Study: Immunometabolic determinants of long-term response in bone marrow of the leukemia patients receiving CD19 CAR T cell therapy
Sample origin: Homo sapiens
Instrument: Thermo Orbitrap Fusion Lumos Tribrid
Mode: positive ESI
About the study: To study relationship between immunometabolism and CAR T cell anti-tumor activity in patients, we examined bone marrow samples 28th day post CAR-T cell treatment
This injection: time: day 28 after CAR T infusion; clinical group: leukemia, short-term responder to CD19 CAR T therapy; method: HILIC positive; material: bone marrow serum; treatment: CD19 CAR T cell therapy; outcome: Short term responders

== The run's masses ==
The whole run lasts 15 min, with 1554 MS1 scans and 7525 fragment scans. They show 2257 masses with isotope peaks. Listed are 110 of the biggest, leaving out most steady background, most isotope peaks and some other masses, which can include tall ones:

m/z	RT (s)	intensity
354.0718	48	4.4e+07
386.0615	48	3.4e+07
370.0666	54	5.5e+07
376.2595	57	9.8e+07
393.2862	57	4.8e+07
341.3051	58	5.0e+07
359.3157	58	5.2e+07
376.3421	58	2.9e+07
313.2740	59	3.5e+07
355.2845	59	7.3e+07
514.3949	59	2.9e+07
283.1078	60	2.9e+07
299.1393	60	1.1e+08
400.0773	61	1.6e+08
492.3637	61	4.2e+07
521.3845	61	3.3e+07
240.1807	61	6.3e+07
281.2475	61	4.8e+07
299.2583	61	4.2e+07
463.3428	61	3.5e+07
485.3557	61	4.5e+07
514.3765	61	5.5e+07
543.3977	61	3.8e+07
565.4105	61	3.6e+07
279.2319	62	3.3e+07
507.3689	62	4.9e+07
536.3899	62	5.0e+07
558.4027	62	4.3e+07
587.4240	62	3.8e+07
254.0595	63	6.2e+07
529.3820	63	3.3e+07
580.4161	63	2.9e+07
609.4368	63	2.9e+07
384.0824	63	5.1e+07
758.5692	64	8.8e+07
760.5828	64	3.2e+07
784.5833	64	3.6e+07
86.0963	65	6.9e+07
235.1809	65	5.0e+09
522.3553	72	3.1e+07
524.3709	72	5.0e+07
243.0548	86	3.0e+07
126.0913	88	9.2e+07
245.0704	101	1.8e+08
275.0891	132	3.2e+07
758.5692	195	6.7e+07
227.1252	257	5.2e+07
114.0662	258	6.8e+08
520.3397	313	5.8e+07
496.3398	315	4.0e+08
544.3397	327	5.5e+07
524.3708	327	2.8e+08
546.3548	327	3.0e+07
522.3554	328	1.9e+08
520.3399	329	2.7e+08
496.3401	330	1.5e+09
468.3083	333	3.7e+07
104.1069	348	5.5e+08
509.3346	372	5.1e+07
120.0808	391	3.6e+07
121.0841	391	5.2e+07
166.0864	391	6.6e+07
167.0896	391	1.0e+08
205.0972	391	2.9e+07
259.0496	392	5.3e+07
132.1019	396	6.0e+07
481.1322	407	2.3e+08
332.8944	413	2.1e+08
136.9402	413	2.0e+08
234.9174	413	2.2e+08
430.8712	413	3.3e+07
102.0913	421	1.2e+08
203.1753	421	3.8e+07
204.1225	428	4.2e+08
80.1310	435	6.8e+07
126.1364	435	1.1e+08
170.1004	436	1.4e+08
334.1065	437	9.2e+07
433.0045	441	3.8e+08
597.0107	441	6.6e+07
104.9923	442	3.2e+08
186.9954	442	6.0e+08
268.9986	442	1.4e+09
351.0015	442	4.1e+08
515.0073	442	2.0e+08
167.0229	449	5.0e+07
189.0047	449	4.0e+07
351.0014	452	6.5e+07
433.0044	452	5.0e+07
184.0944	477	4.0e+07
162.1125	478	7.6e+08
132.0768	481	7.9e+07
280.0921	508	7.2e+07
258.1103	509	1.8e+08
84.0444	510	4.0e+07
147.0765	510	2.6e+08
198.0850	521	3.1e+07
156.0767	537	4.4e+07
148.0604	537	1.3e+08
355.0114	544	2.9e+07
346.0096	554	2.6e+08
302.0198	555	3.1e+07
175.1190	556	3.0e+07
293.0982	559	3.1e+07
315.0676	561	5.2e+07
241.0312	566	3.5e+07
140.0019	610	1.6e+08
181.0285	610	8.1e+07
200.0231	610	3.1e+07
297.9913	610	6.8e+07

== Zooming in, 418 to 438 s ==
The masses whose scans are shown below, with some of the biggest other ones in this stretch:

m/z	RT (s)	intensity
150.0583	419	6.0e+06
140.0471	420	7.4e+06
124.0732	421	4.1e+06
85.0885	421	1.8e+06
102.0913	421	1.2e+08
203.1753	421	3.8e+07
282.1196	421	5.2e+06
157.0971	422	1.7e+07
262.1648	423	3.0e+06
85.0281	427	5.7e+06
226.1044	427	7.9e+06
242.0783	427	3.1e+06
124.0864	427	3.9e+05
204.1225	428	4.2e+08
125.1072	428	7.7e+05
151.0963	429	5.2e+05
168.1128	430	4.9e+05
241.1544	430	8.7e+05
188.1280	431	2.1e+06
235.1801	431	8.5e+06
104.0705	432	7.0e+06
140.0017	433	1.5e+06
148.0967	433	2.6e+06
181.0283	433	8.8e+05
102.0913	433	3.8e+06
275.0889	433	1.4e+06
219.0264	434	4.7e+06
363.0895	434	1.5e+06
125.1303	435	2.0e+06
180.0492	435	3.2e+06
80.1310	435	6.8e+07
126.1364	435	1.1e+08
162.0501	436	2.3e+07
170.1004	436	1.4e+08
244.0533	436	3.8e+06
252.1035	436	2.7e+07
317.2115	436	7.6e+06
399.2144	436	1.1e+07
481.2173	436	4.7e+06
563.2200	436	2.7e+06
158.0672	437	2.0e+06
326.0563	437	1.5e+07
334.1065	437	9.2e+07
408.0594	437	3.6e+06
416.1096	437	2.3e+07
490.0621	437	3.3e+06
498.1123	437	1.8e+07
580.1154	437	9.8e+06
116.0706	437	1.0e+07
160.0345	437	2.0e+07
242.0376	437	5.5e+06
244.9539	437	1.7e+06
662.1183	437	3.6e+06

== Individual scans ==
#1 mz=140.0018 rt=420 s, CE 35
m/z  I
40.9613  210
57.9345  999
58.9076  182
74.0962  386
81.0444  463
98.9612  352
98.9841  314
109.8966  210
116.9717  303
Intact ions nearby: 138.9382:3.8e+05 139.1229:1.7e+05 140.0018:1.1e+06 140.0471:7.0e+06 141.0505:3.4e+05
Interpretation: Reads as inorganic or metal-containing ion. (p = 0.80) The spectrum may be mixed.

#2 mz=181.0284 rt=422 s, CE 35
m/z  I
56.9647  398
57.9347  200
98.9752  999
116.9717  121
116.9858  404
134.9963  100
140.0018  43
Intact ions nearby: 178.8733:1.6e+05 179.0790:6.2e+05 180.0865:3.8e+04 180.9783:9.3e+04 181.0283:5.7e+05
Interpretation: Reads as inorganic or metal-containing ion. (p = 0.80)

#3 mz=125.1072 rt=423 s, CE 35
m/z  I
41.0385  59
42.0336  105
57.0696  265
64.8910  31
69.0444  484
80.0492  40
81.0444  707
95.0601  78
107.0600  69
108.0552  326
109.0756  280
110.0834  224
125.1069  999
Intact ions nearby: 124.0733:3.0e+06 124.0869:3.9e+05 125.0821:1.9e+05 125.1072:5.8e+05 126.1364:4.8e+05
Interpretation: The ion is C7H13N2+. (p = 1.00). Likely class: Azoles.
Peak formulas, by exact mass: m/z 41.0385 C3H5+ loss of C4H8N2 | m/z 42.0336 C2H4N+ loss of C5H9N | m/z 57.0696 C4H9+ loss of C3H4N2 | m/z 69.0444 C3H5N2+ loss of C4H8 | m/z 80.0492 C5H6N+ loss of C2H7N | m/z 81.0444 C4H5N2+ loss of C3H8 | m/z 95.0601 C5H7N2+ loss of C2H6 | m/z 109.0756 C6H9N2+ loss of CH4 | m/z 125.1069 C7H13N2+ precursor

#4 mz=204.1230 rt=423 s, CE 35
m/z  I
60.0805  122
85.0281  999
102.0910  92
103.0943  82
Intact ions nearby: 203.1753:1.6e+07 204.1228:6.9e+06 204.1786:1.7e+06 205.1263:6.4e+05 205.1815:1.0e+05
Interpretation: The ion is C9H18NO4+. (p = 1.00).
Peak formulas, by exact mass: m/z 60.0805 C3H10N+ | m/z 85.0281 C4H5O2+ | m/z 102.0910 C5H12NO+

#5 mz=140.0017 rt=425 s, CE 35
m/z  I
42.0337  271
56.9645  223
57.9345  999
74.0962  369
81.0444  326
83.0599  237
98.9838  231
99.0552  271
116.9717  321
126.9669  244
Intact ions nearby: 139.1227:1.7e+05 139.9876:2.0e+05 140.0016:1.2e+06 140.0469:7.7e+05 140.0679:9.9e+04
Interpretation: Reads as inorganic or metal-containing ion. This scan alone may not settle the call. (p = 0.78)

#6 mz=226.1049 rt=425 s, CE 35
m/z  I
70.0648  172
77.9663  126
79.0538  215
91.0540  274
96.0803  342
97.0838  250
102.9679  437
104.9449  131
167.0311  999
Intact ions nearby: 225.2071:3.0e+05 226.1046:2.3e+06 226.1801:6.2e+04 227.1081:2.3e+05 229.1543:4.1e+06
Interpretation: Comes out with scan 4, and the two masses fit one molecule, C9H17NO4, as [M+H]+ there and [M+Na]+ here. Tentatively Acetylcarnitine, CC(=O)OC(CC(=O)O)C[N+](C)(C)C (C9H17NO4, [M+Na]+). (p = 0.58).
Candidates, with the chance of each: Acetylcarnitine, CC(=O)OC(CC(=O)O)C[N+](C)(C)C as [M+Na]+ 58% | C[N+](C)(C)CC(CC(=O)[O-])CC(=O)O as [M+Na]+ (in silico) 3% | other 39%
Peak formulas, by exact mass: m/z 70.0648 C4H8N+ | m/z 79.0538 C6H7+ | m/z 91.0540 C7H7+ | m/z 96.0803 C6H10N+ | m/z 167.0311 C6H8NaO4+ loss of C3H9N

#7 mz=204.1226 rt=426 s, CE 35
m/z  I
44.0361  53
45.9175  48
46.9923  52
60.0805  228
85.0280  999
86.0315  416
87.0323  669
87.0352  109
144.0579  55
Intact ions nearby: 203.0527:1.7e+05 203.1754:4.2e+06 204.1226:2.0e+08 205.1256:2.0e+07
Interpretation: Comes out with scan 6, and together they fit one molecule, C9H17NO4, as [M+Na]+ there and [M+H]+ here. The ion is then C9H18NO4+.
Peak formulas, by exact mass: m/z 60.0805 C3H10N+ | m/z 85.0280 C4H5O2+

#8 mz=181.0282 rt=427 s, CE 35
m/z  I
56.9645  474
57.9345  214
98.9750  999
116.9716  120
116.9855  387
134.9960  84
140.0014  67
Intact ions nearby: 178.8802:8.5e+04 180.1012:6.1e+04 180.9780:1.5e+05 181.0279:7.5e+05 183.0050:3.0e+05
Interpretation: Reads as inorganic or metal-containing ion. (p = 0.80)

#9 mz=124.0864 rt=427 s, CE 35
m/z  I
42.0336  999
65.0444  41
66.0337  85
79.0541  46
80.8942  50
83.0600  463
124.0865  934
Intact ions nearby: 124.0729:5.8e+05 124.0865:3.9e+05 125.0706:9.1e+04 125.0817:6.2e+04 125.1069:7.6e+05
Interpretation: The ion is C6H10N3+. (p = 0.98).
Peak formulas, by exact mass: m/z 42.0336 C2H4N+ loss of C4H6N2 | m/z 66.0337 C4H4N+ loss of C2H6N2 | m/z 83.0600 C4H7N2+ loss of C2H3N | m/z 124.0865 C6H10N3+ precursor

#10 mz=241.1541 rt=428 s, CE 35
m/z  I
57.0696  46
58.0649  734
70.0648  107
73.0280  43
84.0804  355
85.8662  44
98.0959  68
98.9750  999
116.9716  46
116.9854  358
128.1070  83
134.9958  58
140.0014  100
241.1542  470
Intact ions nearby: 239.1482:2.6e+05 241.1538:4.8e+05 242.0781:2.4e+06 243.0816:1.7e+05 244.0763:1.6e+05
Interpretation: By mass alone: 128.1070 C7H14NO+, 98.0959 C6H12N+, 84.0804 C5H10N+, 70.0648 C4H8N+, 58.0649 C3H8N+. Possible markers: 84.0804 (lysine or pipecolate immonium).

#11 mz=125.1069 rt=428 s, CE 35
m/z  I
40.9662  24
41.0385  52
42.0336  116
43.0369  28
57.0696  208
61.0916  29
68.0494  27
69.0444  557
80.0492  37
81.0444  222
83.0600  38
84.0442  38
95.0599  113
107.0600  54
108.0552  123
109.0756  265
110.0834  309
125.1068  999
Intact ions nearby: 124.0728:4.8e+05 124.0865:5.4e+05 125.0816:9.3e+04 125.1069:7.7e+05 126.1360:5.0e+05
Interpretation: The ion is C7H13N2+. (p = 1.00).
Peak formulas, by exact mass: m/z 41.0385 C3H5+ loss of C4H8N2 | m/z 42.0336 C2H4N+ loss of C5H9N | m/z 57.0696 C4H9+ loss of C3H4N2 | m/z 68.0494 C4H6N+ loss of C3H7N | m/z 69.0444 C3H5N2+ loss of C4H8 | m/z 80.0492 C5H6N+ loss of C2H7N | m/z 81.0444 C4H5N2+ loss of C3H8 | m/z 83.0600 C4H7N2+ loss of C3H6 | m/z 95.0599 C5H7N2+ loss of C2H6 | m/z 109.0756 C6H9N2+ loss of CH4 | m/z 125.1068 C7H13N2+ precursor

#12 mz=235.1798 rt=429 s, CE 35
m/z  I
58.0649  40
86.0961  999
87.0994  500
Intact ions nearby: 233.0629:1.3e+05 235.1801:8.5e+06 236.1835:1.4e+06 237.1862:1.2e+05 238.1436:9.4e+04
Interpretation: Ion C14H23N2O+, likely [M+H]+ of C14H22N2O; structure open. (p = 0.99). Likely class: Benzene and substituted derivatives.
Peak formulas, by exact mass: m/z 58.0649 C3H8N+ | m/z 86.0961 C5H12N+

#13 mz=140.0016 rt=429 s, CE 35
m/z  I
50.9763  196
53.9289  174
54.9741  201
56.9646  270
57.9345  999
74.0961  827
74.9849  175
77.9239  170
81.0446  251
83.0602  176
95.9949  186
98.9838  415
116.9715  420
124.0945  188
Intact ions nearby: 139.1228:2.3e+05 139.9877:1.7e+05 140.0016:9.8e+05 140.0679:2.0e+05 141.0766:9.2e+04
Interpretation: Reads as inorganic or metal-containing ion. This scan alone may not settle the call. (p = 0.78)

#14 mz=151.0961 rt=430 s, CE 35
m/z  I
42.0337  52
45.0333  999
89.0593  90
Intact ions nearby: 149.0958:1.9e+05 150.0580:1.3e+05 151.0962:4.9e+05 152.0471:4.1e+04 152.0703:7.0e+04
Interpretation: [M+H]+ of C6H14O4, probably Triethylene glycol, OCCOCCOCCO. (p = 0.77).
Candidates for C6H14O4 [M+H]+, with the chance of each: Triethylene glycol, OCCOCCOCCO 77% | other 23%
Peak formulas, by exact mass: m/z 45.0333 C2H5O+ | m/z 89.0593 C4H9O2+ (*CCOCCO)

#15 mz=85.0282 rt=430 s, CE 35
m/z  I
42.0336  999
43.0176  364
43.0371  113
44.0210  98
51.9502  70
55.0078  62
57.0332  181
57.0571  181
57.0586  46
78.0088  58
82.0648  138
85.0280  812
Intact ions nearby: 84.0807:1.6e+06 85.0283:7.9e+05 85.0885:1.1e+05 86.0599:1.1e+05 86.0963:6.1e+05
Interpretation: Appears at about the same time as scan 4, which has this ion among its fragments, so it may be a piece broken off in the ion source. From this scan alone: The ion is C4H5O2+. May be an in-source fragment.

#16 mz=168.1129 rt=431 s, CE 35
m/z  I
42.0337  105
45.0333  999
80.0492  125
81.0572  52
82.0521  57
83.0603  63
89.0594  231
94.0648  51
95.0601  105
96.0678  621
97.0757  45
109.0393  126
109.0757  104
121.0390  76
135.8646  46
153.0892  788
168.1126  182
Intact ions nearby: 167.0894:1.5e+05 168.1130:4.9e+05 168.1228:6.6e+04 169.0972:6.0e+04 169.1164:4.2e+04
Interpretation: Losses from the precursor: C3H9N to 109.0393. Formula candidates: C8H14N3O+ 0.77. If right, neutral C8H13N3O, [M+H]+. Under C8H14N3O+: assigned ions: 109.0757 C6H9N2+, 109.0393 C5H5N2O+, 97.0757 C5H9N2+, 95.0601 C5H7N2+, 94.0648 C6H8N+, 83.0603 C4H7N2+, 80.0492 C5H6N+, 45.0333 C2H5O+, 42.0337 C2H4N+.

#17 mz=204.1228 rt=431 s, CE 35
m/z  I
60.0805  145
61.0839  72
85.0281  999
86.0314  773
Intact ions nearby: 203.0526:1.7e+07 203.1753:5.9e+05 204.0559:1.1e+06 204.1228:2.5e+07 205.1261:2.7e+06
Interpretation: Comes out with scan 6, and the two masses fit one molecule, C9H17NO4, as [M+Na]+ there and [M+H]+ here. So this ion is probably C9H18NO4+.
Peak formulas, by exact mass: m/z 60.0805 C3H10N+ | m/z 85.0281 C4H5O2+

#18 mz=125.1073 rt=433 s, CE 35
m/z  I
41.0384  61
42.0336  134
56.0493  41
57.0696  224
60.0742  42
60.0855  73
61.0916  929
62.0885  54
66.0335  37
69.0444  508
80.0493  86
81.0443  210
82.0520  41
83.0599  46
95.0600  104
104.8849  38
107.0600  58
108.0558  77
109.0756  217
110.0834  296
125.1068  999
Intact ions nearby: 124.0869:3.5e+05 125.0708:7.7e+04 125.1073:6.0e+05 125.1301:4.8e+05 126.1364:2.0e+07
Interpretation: The ion is C7H13N2+. (p = 1.00).
Peak formulas, by exact mass: m/z 41.0384 C3H5+ loss of C4H8N2 | m/z 42.0336 C2H4N+ loss of C5H9N | m/z 56.0493 C3H6N+ loss of C4H7N | m/z 57.0696 C4H9+ loss of C3H4N2 | m/z 66.0335 C4H4N+ loss of C3H9N | m/z 69.0444 C3H5N2+ loss of C4H8 | m/z 80.0493 C5H6N+ loss of C2H7N | m/z 81.0443 C4H5N2+ loss of C3H8 | m/z 83.0599 C4H7N2+ loss of C3H6 | m/z 95.0600 C5H7N2+ loss of C2H6 | m/z 109.0756 C6H9N2+ loss of CH4 | m/z 125.1068 C7H13N2+ precursor

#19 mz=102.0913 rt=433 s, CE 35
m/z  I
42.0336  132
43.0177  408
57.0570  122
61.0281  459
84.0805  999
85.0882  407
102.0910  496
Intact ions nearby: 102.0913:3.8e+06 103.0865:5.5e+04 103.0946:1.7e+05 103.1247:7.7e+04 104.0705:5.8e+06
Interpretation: The ion is C5H12NO+. (p = 1.00).
Peak formulas, by exact mass: m/z 42.0336 C2H4N+ loss of C3H8O | m/z 43.0177 C2H3O+ loss of C3H9N | m/z 84.0805 C5H10N+ loss of H2O | m/z 102.0910 C5H12NO+ precursor

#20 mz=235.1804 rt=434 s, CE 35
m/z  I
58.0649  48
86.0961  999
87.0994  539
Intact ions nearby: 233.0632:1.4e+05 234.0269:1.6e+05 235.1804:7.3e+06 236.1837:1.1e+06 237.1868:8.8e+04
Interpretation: Ion C14H23N2O+, likely [M+H]+ of C14H22N2O; structure open. (p = 0.99). Likely class: Benzene and substituted derivatives.
Peak formulas, by exact mass: m/z 58.0649 C3H8N+ | m/z 86.0961 C5H12N+

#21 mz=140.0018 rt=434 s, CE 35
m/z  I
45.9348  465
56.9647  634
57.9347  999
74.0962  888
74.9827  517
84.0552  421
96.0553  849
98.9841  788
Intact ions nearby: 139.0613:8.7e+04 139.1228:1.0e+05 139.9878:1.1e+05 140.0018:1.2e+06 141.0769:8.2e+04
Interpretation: Reads as inorganic or metal-containing ion. (p = 0.65)

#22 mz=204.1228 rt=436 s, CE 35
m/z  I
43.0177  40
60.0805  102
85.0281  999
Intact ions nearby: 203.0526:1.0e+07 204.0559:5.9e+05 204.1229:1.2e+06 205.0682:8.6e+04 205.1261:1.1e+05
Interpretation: Comes out with scan 6, and together they fit one molecule, C9H17NO4, as [M+Na]+ there and [M+H]+ here. So this ion is probably C9H18NO4+.
Peak formulas, by exact mass: m/z 43.0177 C2H3O+ | m/z 60.0805 C3H10N+ | m/z 85.0281 C4H5O2+

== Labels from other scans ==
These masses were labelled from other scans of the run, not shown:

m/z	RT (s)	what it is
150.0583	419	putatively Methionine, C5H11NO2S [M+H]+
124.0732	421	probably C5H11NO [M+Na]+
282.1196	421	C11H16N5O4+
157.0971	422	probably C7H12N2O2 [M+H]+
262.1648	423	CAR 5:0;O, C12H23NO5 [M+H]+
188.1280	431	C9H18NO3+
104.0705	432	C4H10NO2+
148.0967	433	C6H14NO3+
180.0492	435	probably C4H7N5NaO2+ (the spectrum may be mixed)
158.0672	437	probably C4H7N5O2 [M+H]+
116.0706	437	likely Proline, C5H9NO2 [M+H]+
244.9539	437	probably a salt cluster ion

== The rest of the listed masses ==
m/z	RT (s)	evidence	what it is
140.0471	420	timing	probably [M+K]+ of the molecule that gives 124.0732 (C5H11NO)
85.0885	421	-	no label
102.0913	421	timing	probably [M+H]+ of the molecule that gives 124.0732 (C5H11NO)
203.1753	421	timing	probably [2M+H]+ of the molecule that gives 124.0732 (C5H11NO)
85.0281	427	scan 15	probably C4H5O2+
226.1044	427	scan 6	tentatively Acetylcarnitine, C9H17NO4 [M+Na]+
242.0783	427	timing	probably [M+K]+ of the molecule that gives 226.1044 (tentatively Acetylcarnitine)
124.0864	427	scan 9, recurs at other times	C6H10N3+ (perhaps background, or a peak's tail)
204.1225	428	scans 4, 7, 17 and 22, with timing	probably [M+H]+ of the molecule that gives 226.1044 (tentatively Acetylcarnitine)
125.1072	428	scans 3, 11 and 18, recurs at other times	C7H13N2+ (perhaps background, or a peak's tail)
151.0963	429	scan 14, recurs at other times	likely Triethylene glycol, C6H14O4 [M+H]+, usually a lab contaminant (perhaps background, or a peak's tail)
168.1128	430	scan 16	no label
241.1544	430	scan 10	no label
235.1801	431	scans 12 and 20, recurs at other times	probably C14H22N2O [M+H]+ (perhaps background, or a peak's tail)
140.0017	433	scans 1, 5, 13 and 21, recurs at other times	probably an inorganic or metal-containing ion (perhaps background, or a peak's tail)
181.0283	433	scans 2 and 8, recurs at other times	probably an inorganic or metal-containing ion (perhaps background, or a peak's tail)
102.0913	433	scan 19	C5H12NO+
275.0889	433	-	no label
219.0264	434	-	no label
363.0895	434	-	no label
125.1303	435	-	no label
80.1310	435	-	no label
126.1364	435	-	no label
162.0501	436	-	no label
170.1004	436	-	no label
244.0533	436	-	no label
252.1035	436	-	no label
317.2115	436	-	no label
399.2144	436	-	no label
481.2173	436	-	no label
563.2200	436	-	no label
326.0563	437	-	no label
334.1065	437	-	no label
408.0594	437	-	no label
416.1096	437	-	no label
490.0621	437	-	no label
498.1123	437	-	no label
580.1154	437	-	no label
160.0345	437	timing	probably [M+2Na-H]+ of the molecule that gives 116.0706 (likely Proline)
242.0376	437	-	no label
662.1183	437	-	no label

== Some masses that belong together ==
- At 421 s, 4 masses probably come from one molecule, C5H11NO: 124.0732 [M+Na]+, 102.0913 [M+H]+, 140.0471 [M+K]+ and 203.1753 [2M+H]+.
- At 427 s, 3 masses probably come from one molecule, tentatively Acetylcarnitine (C9H17NO4): 226.1044 [M+Na]+, 204.1225 [M+H]+ and 242.0783 [M+K]+.
- At 437 s, 2 masses probably come from one molecule, likely Proline (C5H9NO2): 116.0706 [M+H]+ and 160.0345 [M+2Na-H]+.